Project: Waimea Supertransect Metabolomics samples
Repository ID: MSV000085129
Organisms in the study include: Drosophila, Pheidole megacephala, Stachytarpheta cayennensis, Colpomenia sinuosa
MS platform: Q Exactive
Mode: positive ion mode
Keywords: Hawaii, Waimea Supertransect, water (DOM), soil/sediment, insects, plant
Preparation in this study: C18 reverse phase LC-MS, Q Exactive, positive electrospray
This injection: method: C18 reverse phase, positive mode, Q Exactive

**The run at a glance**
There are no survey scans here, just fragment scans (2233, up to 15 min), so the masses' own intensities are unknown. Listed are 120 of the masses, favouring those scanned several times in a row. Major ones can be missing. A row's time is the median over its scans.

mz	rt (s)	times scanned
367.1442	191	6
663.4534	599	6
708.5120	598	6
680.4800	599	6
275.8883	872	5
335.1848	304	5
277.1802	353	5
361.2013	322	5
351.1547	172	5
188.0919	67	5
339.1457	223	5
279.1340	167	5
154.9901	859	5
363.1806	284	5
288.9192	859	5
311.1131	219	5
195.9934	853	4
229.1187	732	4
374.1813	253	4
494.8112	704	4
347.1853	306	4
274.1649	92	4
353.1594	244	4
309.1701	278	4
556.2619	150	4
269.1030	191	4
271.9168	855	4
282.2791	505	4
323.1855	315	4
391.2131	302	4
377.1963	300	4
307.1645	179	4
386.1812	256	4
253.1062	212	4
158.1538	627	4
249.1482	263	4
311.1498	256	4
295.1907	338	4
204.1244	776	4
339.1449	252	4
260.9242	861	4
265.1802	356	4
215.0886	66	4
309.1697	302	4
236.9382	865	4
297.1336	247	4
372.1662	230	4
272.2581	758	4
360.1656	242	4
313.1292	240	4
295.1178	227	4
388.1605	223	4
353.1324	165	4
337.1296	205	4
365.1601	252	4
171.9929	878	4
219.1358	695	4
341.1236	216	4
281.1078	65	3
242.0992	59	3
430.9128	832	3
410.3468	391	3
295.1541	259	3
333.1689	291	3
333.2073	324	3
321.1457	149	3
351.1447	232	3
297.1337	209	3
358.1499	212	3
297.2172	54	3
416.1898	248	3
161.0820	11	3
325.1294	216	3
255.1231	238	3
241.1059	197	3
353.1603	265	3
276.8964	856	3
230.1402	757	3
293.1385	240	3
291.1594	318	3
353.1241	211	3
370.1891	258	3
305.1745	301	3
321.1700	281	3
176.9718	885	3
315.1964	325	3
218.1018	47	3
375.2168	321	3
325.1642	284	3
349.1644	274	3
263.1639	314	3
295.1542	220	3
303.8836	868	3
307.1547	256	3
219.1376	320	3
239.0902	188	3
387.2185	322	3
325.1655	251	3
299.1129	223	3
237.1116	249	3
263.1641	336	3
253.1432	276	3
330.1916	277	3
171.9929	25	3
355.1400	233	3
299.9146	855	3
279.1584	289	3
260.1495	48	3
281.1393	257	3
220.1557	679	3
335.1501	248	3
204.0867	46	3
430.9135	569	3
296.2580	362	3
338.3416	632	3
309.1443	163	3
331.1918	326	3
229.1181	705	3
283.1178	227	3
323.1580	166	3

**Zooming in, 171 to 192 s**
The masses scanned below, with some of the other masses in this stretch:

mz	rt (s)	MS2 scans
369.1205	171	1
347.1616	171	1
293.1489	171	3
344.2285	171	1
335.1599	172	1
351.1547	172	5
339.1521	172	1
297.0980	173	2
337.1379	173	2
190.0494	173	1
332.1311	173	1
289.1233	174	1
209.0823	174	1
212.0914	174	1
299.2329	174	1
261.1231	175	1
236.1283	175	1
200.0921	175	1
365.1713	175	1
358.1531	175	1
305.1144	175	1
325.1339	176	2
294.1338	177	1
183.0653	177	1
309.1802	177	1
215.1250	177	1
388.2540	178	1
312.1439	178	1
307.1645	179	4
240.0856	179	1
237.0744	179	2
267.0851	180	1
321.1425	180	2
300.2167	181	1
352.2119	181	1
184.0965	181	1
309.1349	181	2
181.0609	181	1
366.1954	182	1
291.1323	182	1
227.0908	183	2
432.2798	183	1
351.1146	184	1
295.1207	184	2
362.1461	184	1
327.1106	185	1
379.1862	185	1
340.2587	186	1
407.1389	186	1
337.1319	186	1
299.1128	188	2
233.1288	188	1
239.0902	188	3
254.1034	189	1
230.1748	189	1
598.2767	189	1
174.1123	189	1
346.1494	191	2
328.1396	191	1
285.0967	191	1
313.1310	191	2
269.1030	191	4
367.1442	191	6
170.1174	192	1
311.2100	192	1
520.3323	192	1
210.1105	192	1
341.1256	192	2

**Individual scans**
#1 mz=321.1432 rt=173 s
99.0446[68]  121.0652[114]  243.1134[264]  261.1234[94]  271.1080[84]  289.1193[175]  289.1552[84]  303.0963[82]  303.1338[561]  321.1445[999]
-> Tentative composition C16H21N2O5+. This scan alone may not settle the call.
Structure candidates for C16H20N2O5 [M+H]+, most likely first: COCCNC(=O)c1onc(-c2ccc(OC)cc2)c1C(C)O (0.10); something else (0.90)
Peak assignments: m/z 99.0446 C5H7O2+; m/z 121.0652 C8H9O+; m/z 243.1134 C14H15N2O2+ (C2H6O3 lost); m/z 261.1234 C14H17N2O3+ (C2H4O2 lost); m/z 271.1080 C15H15N2O3+; m/z 289.1193 C15H17N2O4+ (CH4O lost); m/z 303.1338 C16H19N2O4+ (H2O lost); m/z 321.1445 C16H21N2O5+ (precursor)

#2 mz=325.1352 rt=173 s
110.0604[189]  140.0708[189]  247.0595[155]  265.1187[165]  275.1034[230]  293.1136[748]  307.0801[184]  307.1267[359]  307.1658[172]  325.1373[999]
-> Mass differences fit H2O to 307.1267. No confident formula. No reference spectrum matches.

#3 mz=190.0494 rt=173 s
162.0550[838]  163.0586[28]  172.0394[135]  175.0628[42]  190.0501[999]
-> Tentatively Kynurenic acid, O=C(O)c1cc(=O)c2ccccc2[nH]1 (C10H7NO3, [M+H]+). Likely class: Quinolines and derivatives.
Structure candidates for C10H7NO3 [M+H]+, most likely first: Kynurenic acid, O=C(O)c1cc(=O)c2ccccc2[nH]1 (0.53); 8-hydroxy-2-quinolinecarboxylic acid, O=C(O)c1ccc2cccc(O)c2n1 (0.05); something else (0.42)
Peak assignments: m/z 162.0550 C9H8NO2+ (CO lost); m/z 172.0394 C10H6NO2+ (H2O lost); m/z 190.0501 C10H8NO3+ (precursor)

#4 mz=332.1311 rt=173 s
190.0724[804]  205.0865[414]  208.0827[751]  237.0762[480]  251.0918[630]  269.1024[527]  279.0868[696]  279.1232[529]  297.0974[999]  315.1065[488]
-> The ion is C14H22NO8+.
Peak assignments: m/z 190.0724 C7H12NO5+; m/z 205.0865 C12H13O3+; m/z 208.0827 C7H14NO6+; m/z 237.0762 C12H13O5+; m/z 251.0918 C13H15O5+; m/z 269.1024 C13H17O6+ (CH5NO2 lost); m/z 279.0868 C14H15O6+ (2 H2O + NH3 lost); m/z 297.0974 C14H17O7+ (H2O + NH3 lost)

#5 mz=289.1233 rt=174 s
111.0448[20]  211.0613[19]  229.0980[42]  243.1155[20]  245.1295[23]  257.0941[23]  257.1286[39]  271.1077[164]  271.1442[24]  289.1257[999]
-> By mass alone: 111.0448 C6H7O2+. No confident formula. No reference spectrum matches.

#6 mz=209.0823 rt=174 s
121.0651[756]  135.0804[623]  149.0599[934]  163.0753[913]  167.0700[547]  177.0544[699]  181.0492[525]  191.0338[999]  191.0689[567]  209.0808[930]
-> Tentative composition C11H13O4+. This scan alone may not settle the call.
Peak assignments: m/z 121.0651 C8H9O+ (C3H4O3 lost); m/z 135.0804 C9H11O+ (C2H2O3 lost); m/z 149.0599 C9H9O2+ (C2H4O2 lost); m/z 163.0753 C10H11O2+ (CH2O2 lost); m/z 167.0700 C9H11O3+ (C2H2O lost); m/z 177.0544 C10H9O3+ (CH4O lost); m/z 181.0492 C9H9O4+ (C2H4 lost); m/z 209.0808 C11H13O4+ (precursor)

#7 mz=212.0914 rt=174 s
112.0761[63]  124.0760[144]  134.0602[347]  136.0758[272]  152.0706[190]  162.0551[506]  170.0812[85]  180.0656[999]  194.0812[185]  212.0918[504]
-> The ion is C10H14NO4+.
Peak assignments: m/z 112.0761 C6H10NO+; m/z 124.0760 C7H10NO+ (C3H4O3 lost); m/z 134.0602 C8H8NO+ (C2H6O3 lost); m/z 136.0758 C8H10NO+ (C2H4O3 lost); m/z 152.0706 C8H10NO2+ (C2H4O2 lost); m/z 162.0551 C9H8NO2+; m/z 170.0812 C8H12NO3+ (C2H2O lost); m/z 180.0656 C9H10NO3+ (CH4O lost); m/z 194.0812 C10H12NO3+ (H2O lost); m/z 212.0918 C10H14NO4+ (precursor)

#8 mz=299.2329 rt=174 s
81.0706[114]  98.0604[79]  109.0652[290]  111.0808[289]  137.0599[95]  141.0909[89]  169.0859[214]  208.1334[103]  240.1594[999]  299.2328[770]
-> Mass differences fit C3H9N to 240.1594. Tentative formulas, best first: C16H31N2O3+ 0.62. The first would be C16H30N2O3 as [M+H]+. Under C16H31N2O3+: fragments: 240.1594 C13H22NO3+, 169.0859 C9H13O3+, 141.0909 C8H13O2+, 137.0599 C8H9O2+, 111.0808 C7H11O+, 109.0652 C7H9O+, 98.0604 C5H8NO+, 81.0706 C6H9+. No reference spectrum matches.

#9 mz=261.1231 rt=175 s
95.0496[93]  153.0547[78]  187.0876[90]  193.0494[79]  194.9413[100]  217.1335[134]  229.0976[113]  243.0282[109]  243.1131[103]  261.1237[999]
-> Tentative composition C14H17N2O3+.
Peak assignments: m/z 95.0496 C6H7O+; m/z 153.0547 C8H9O3+; m/z 187.0876 C11H11N2O+ (C3H6O2 lost); m/z 217.1335 C13H17N2O+ (CO2 lost); m/z 229.0976 C13H13N2O2+ (CH4O lost); m/z 243.1131 C14H15N2O2+ (H2O lost); m/z 261.1237 C14H17N2O3+ (precursor)

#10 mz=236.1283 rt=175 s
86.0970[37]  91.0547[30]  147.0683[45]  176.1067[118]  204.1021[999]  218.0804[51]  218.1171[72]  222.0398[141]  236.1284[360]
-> Likely formula C13H17NO3 ([M+H]+, ion C13H18NO3+).
Peak assignments: m/z 176.1067 C11H14NO+ (C2H4O2 lost); m/z 204.1021 C12H14NO2+ (CH4O lost); m/z 218.1171 C13H16NO2+ (H2O lost); m/z 236.1284 C13H18NO3+ (precursor)

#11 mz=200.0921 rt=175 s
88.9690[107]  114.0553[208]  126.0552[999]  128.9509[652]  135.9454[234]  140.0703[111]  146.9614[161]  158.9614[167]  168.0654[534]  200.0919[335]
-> Tentative composition C9H14NO4+.
Peak assignments: m/z 114.0553 C5H8NO2+ (C4H6O2 lost); m/z 126.0552 C6H8NO2+ (C3H6O2 lost); m/z 140.0703 C7H10NO2+ (C2H4O2 lost); m/z 168.0654 C8H10NO3+ (CH4O lost); m/z 200.0919 C9H14NO4+ (precursor)

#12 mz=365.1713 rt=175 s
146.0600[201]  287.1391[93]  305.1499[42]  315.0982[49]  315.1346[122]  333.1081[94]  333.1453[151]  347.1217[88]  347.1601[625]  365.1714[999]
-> Likely formula C18H24N2O6 ([M+H]+, ion C18H25N2O6+). This scan alone may not settle the call.
Peak assignments: m/z 146.0600 C9H8NO+; m/z 287.1391 C16H19N2O3+ (C2H6O3 lost); m/z 305.1499 C16H21N2O4+ (C2H4O2 lost); m/z 315.1346 C17H19N2O4+; m/z 333.1453 C17H21N2O5+ (CH4O lost); m/z 347.1601 C18H23N2O5+ (H2O lost); m/z 365.1714 C18H25N2O6+ (precursor)

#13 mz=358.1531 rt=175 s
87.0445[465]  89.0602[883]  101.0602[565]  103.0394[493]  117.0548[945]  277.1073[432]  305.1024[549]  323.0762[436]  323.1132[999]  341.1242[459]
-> By mass alone: 117.0548 C5H9O3+, 103.0394 C4H7O3+, 89.0602 C4H9O2+, 87.0445 C4H7O2+. Commonly read as 89.0602 (polyethylene glycol unit), though other structures fit. No confident formula. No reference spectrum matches.

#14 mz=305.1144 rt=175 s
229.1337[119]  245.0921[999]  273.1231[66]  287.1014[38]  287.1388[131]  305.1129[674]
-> Tentative composition C15H17N2O5+.
Peak assignments: m/z 245.0921 C13H13N2O3+ (C2H4O2 lost); m/z 305.1129 C15H17N2O5+ (precursor)

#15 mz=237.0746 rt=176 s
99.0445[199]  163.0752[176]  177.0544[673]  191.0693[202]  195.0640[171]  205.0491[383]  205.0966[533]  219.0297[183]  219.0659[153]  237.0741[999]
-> Tentative composition C10H14NaO5+. This ion alone may not settle the call.
Peak assignments: m/z 99.0445 C5H7O2+; m/z 163.0752 C10H11O2+; m/z 177.0544 C10H9O3+; m/z 191.0693 C9H12NaO3+ (CH2O2 lost); m/z 195.0640 C8H12NaO4+ (C2H2O lost); m/z 237.0741 C10H14NaO5+ (precursor)

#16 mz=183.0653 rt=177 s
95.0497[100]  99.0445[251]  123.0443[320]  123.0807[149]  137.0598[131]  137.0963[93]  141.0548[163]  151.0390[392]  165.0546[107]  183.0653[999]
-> The ion is C9H11O4+.
Peak assignments: m/z 95.0497 C6H7O+ (C3H4O3 lost); m/z 99.0445 C5H7O2+ (C4H4O2 lost); m/z 123.0443 C7H7O2+ (C2H4O2 lost); m/z 137.0598 C8H9O2+ (CH2O2 lost); m/z 141.0548 C7H9O3+ (C2H2O lost); m/z 151.0390 C8H7O3+ (CH4O lost); m/z 165.0546 C9H9O3+ (H2O lost); m/z 183.0653 C9H11O4+ (precursor)

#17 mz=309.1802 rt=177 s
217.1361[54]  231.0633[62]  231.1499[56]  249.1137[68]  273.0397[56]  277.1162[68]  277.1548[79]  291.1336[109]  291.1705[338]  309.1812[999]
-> Likely formula C16H24N2O4 ([M+H]+, ion C16H25N2O4+).

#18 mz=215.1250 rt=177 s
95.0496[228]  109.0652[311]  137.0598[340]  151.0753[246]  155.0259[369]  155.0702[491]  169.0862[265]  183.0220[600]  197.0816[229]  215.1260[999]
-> Tentative composition C9H20NaO4+. This ion alone may not settle the call. Much of the strong signal is not assigned to this ion.

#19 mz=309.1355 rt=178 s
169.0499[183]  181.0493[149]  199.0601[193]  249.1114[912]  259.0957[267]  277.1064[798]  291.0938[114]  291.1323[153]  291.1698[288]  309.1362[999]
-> No confident formula. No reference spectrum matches.

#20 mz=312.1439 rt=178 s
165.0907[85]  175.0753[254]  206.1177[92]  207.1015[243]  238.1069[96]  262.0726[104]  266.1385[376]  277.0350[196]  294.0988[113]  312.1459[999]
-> Likely formula C15H21NO6 ([M+H]+, ion C15H22NO6+).
Structure candidates for C15H21NO6 [M+H]+, most likely first: Domoic acid, CC(=CC=CC(C)C(=O)O)C1CNC(C(=O)O)C1CC(=O)O (0.16); something else (0.84)
Peak assignments: m/z 165.0907 C10H13O2+; m/z 175.0753 C11H11O2+; m/z 206.1177 C12H16NO2+; m/z 207.1015 C12H15O3+; m/z 238.1069 C12H16NO4+ (C3H6O2 lost); m/z 266.1385 C14H20NO4+ (CH2O2 lost); m/z 312.1459 C15H22NO6+ (precursor)

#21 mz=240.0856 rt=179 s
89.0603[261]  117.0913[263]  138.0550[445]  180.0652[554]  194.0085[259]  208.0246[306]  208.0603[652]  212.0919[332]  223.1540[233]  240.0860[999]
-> The ion is C11H14NO5+.
Peak assignments: m/z 89.0603 C4H9O2+; m/z 138.0550 C7H8NO2+; m/z 180.0652 C9H10NO3+ (C2H4O2 lost); m/z 208.0603 C10H10NO4+ (CH4O lost); m/z 212.0919 C10H14NO4+ (CO lost); m/z 240.0860 C11H14NO5+ (precursor)

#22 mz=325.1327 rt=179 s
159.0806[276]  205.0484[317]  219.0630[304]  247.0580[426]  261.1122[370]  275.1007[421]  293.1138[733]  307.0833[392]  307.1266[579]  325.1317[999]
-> No confident formula. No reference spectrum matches.

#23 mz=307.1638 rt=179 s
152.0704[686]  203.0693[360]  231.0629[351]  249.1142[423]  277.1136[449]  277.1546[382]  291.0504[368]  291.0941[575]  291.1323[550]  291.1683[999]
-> The ion is C16H23N2O4+. This scan alone may not settle the call.

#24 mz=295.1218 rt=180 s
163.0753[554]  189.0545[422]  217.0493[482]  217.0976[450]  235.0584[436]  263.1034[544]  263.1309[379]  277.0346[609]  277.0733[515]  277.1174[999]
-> No confident formula. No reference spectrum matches.

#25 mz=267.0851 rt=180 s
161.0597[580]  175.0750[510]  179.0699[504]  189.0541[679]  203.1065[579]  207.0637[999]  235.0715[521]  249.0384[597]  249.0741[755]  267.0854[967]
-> Likely formula C11H16O6 ([M+Na]+, ion C11H16NaO6+). This scan alone may not settle the call.
Peak assignments: m/z 161.0597 C10H9O2+; m/z 175.0750 C11H11O2+; m/z 179.0699 C10H11O3+; m/z 207.0637 C9H12NaO4+ (C2H4O2 lost); m/z 249.0741 C11H14NaO5+ (H2O lost); m/z 267.0854 C11H16NaO6+ (precursor)

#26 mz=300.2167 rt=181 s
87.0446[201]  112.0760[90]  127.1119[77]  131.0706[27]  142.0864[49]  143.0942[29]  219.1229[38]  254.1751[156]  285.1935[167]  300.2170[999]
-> The ion is C16H30NO4+.
Peak assignments: m/z 87.0446 C4H7O2+; m/z 112.0760 C6H10NO+; m/z 127.1119 C8H15O+; m/z 131.0706 C6H11O3+; m/z 142.0864 C7H12NO2+; m/z 254.1751 C14H24NO3+ (C2H6O lost); m/z 300.2170 C16H30NO4+ (precursor)

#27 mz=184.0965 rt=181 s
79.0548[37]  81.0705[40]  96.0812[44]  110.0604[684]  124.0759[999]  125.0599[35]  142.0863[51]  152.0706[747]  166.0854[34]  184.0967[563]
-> Likely formula C9H13NO3 ([M+H]+, ion C9H14NO3+).
Peak assignments: m/z 81.0705 C6H9+; m/z 96.0812 C6H10N+ (C3H4O3 lost); m/z 110.0604 C6H8NO+ (C3H6O2 lost); m/z 124.0759 C7H10NO+ (C2H4O2 lost); m/z 142.0863 C7H12NO2+ (C2H2O lost); m/z 152.0706 C8H10NO2+ (CH4O lost); m/z 184.0967 C9H14NO3+ (precursor)

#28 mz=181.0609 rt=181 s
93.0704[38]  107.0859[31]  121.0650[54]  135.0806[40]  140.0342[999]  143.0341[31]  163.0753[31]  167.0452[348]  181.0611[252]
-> The ion is C8H9N2O3+. Likely class: Pyridines and derivatives.
Peak assignments: m/z 140.0342 C6H6NO3+ (C2H3N lost); m/z 167.0452 C7H7N2O3+ (CH2 lost); m/z 181.0611 C8H9N2O3+ (precursor)

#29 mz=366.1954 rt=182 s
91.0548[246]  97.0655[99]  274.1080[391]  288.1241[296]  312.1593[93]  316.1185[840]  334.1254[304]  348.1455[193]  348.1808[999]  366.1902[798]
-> By mass alone: 97.0655 C6H9O+, 91.0548 C7H7+. Commonly read as 91.0548 (benzyl or tropylium), though other structures fit. No confident formula. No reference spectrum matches.

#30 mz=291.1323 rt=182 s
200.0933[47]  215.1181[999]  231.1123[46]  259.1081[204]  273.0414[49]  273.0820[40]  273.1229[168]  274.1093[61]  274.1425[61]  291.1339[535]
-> Tentative composition C15H19N2O4+.
Peak assignments: m/z 200.0933 C9H14NO4+ (C6H5N lost); m/z 215.1181 C13H15N2O+ (C2H4O3 lost); m/z 231.1123 C13H15N2O2+ (C2H4O2 lost); m/z 259.1081 C14H15N2O3+ (CH4O lost); m/z 273.1229 C15H17N2O3+ (H2O lost); m/z 274.1093 C15H16NO4+ (NH3 lost); m/z 291.1339 C15H19N2O4+ (precursor)

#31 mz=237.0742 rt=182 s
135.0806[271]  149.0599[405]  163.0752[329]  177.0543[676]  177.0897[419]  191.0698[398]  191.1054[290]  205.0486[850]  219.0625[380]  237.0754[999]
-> The ion is C12H13O5+. Possibly formed in the source.
Peak assignments: m/z 135.0806 C9H11O+; m/z 149.0599 C9H9O2+ (C3H4O3 lost); m/z 163.0752 C10H11O2+ (C2H2O3 lost); m/z 177.0543 C10H9O3+ (C2H4O2 lost); m/z 191.0698 C11H11O3+ (CH2O2 lost); m/z 237.0754 C12H13O5+ (precursor)

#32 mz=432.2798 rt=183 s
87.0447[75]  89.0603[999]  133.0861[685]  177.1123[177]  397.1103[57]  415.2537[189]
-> Likely Nonaethylene glycol, OCCOCCOCCOCCOCCOCCOCCOCCOCCO (C18H38O10, [M+NH4]+). Likely class: Organooxygen compounds.
Structure candidates for C18H38O10 [M+NH4]+, most likely first: Nonaethylene glycol, OCCOCCOCCOCCOCCOCCOCCOCCOCCO (0.86); something else (0.14)
Peak assignments: m/z 87.0447 C4H7O2+; m/z 89.0603 C4H9O2+; m/z 133.0861 C6H13O3+; m/z 177.1123 C8H17O4+; m/z 415.2537 C18H39O10+ (NH3 lost)

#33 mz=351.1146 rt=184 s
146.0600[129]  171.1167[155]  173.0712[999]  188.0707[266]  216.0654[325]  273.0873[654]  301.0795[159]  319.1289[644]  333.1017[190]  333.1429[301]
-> By mass alone: 171.1167 C13H15+. Tentative formulas, best first: C14H20N2NaO7+ 0.09. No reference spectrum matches.

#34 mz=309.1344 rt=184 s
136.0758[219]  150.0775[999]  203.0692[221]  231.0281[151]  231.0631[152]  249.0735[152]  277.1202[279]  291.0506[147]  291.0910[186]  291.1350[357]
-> No confident formula. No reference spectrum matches.

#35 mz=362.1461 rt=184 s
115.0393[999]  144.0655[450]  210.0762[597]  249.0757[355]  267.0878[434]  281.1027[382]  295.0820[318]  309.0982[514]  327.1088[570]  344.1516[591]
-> Tentative composition C15H24NO9+. This scan alone may not settle the call.
Peak assignments: m/z 115.0393 C5H7O3+; m/z 210.0762 C10H12NO4+; m/z 249.0757 C13H13O5+; m/z 267.0878 C13H15O6+; m/z 281.1027 C14H17O6+; m/z 295.0820 C14H15O7+; m/z 309.0982 C15H17O7+ (2 H2O + NH3 lost); m/z 327.1088 C15H19O8+ (H2O + NH3 lost)

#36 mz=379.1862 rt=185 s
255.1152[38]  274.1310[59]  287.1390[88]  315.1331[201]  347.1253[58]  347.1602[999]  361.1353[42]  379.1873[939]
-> Likely formula C19H26N2O6 ([M+H]+, ion C19H27N2O6+).
Peak assignments: m/z 274.1310 C12H20NO6+; m/z 287.1390 C16H19N2O3+ (C3H8O3 lost); m/z 315.1331 C17H19N2O4+; m/z 347.1602 C18H23N2O5+ (CH4O lost); m/z 379.1873 C19H27N2O6+ (precursor)

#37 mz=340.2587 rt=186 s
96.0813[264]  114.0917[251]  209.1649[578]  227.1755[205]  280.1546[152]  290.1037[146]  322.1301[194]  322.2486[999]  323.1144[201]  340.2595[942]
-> Tentatively O=C1CCCCCNC(=O)CCCCCNC(=O)CCCCCN1 (C18H33N3O3, [M+H]+). Likely class: Lactams.
Structure candidates, most likely first: O=C1CCCCCNC(=O)CCCCCNC(=O)CCCCCN1 as [M+H]+ (0.63); 6-[6-(6-aminohexanoylamino)hexanoylamino]hexanoic acid, NCCCCCC(=O)NCCCCCC(=O)NCCCCCC(=O)O as [M+H-H2O]+ (0.03); something else (0.34)
Peak assignments: m/z 96.0813 C6H10N+; m/z 114.0917 C6H12NO+; m/z 209.1649 C12H21N2O+; m/z 227.1755 C12H23N2O2+; m/z 322.2486 C18H32N3O2+ (H2O lost); m/z 340.2595 C18H34N3O3+ (precursor)

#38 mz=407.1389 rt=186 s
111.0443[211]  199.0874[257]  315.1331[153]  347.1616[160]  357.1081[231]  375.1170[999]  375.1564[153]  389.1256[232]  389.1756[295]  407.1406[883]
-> Tentative formulas, best first: C20H21F2N2O5+ 0.89. The first would be C20H20F2N2O5 as [M+H]+. Under C20H21F2N2O5+: assigned product ions: 375.1170 C19H17F2N2O4+, 111.0443 C6H7O2+. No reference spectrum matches.

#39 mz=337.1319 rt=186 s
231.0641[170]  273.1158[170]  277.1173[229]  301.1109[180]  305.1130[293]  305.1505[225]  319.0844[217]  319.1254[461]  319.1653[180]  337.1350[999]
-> Reads as calcium adduct ion (CaC17H24NO2Na+).

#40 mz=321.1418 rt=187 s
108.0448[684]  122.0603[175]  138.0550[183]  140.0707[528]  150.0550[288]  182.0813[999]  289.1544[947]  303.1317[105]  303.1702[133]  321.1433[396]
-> Mass differences fit H2O to 303.1317. Tentative formulas, best first: C14H22N2NaO5+ 0.12. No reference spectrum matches.

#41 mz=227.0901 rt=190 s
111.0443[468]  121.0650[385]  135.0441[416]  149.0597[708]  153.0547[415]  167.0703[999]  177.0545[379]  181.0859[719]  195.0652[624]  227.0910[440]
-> Likely formula C11H14O5 ([M+H]+, ion C11H15O5+).
Peak assignments: m/z 111.0443 C6H7O2+; m/z 121.0650 C8H9O+; m/z 135.0441 C8H7O2+ (C3H8O3 lost); m/z 149.0597 C9H9O2+ (C2H6O3 lost); m/z 153.0547 C8H9O3+ (C3H6O2 lost); m/z 167.0703 C9H11O3+ (C2H4O2 lost); m/z 177.0545 C10H9O3+; m/z 181.0859 C10H13O3+ (CH2O2 lost); m/z 195.0652 C10H11O4+ (CH4O lost); m/z 227.0910 C11H15O5+ (precursor)

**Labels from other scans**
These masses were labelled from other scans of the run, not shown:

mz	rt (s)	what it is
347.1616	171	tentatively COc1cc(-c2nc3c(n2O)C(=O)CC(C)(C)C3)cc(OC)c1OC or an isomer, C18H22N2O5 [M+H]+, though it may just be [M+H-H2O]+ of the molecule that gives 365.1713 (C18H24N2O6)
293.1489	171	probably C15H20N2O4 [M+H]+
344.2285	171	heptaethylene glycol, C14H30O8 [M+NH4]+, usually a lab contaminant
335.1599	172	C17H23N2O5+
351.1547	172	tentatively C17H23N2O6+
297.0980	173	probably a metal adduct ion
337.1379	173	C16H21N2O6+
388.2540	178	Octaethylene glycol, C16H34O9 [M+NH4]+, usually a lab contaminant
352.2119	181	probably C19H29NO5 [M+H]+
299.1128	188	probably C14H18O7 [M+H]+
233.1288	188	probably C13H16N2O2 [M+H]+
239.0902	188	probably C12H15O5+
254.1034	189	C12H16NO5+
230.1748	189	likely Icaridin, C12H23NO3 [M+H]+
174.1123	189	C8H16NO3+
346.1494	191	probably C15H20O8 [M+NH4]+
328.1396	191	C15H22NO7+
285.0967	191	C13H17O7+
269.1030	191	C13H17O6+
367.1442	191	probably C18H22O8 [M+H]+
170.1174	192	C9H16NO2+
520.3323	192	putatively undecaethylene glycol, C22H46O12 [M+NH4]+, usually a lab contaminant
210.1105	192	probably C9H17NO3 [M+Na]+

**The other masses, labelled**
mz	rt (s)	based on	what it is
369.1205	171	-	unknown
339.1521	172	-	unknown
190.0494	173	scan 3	tentatively Kynurenic acid, C10H7NO3 [M+H]+
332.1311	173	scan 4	C14H22NO8+
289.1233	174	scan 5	unknown
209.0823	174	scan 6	tentatively C11H13O4+
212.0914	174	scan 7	C10H14NO4+
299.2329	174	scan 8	unknown
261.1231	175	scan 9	tentatively C14H17N2O3+
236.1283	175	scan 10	probably C13H17NO3 [M+H]+
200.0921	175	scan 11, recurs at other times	tentatively C9H14NO4+ (perhaps background, or a peak's tail)
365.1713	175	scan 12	probably C18H24N2O6 [M+H]+
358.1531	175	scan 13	unknown
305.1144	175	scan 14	tentatively C15H17N2O5+
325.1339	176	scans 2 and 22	unknown
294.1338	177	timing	probably [M+H-H2O]+ of the molecule that gives 312.1439 (C15H21NO6)
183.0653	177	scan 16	C9H11O4+
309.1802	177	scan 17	probably C16H24N2O4 [M+H]+
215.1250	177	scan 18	tentatively C9H20NaO4+ (the spectrum may be mixed)
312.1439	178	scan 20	probably C15H21NO6 [M+H]+
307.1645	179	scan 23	probably C16H23N2O4+
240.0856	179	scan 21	C11H14NO5+
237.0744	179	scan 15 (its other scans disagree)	tentatively C10H14NaO5+
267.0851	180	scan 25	probably C11H16O6 [M+Na]+
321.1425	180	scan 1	tentatively C16H21N2O5+
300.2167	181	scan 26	C16H30NO4+
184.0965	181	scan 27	probably C9H13NO3 [M+H]+
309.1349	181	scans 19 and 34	unknown
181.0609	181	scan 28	C8H9N2O3+
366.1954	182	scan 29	unknown
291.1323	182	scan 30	tentatively C15H19N2O4+
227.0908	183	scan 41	probably C11H14O5 [M+H]+
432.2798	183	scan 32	likely Nonaethylene glycol, C18H38O10 [M+NH4]+, usually a lab contaminant
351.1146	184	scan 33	unknown
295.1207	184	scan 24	unknown
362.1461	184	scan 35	tentatively C15H24NO9+
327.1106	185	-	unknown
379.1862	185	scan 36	probably C19H26N2O6 [M+H]+
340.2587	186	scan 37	tentatively O=C1CCCCCNC(=O)CCCCCNC(=O)CCCCCN1, C18H33N3O3 [M+H]+, usually a lab contaminant
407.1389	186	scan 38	unknown
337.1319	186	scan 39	probably a calcium adduct ion
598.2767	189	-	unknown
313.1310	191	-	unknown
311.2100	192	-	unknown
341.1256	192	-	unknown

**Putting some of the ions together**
- At 178 s, 2 masses probably come from one molecule, C15H21NO6: 312.1439 [M+H]+ and 294.1338 [M+H-H2O]+.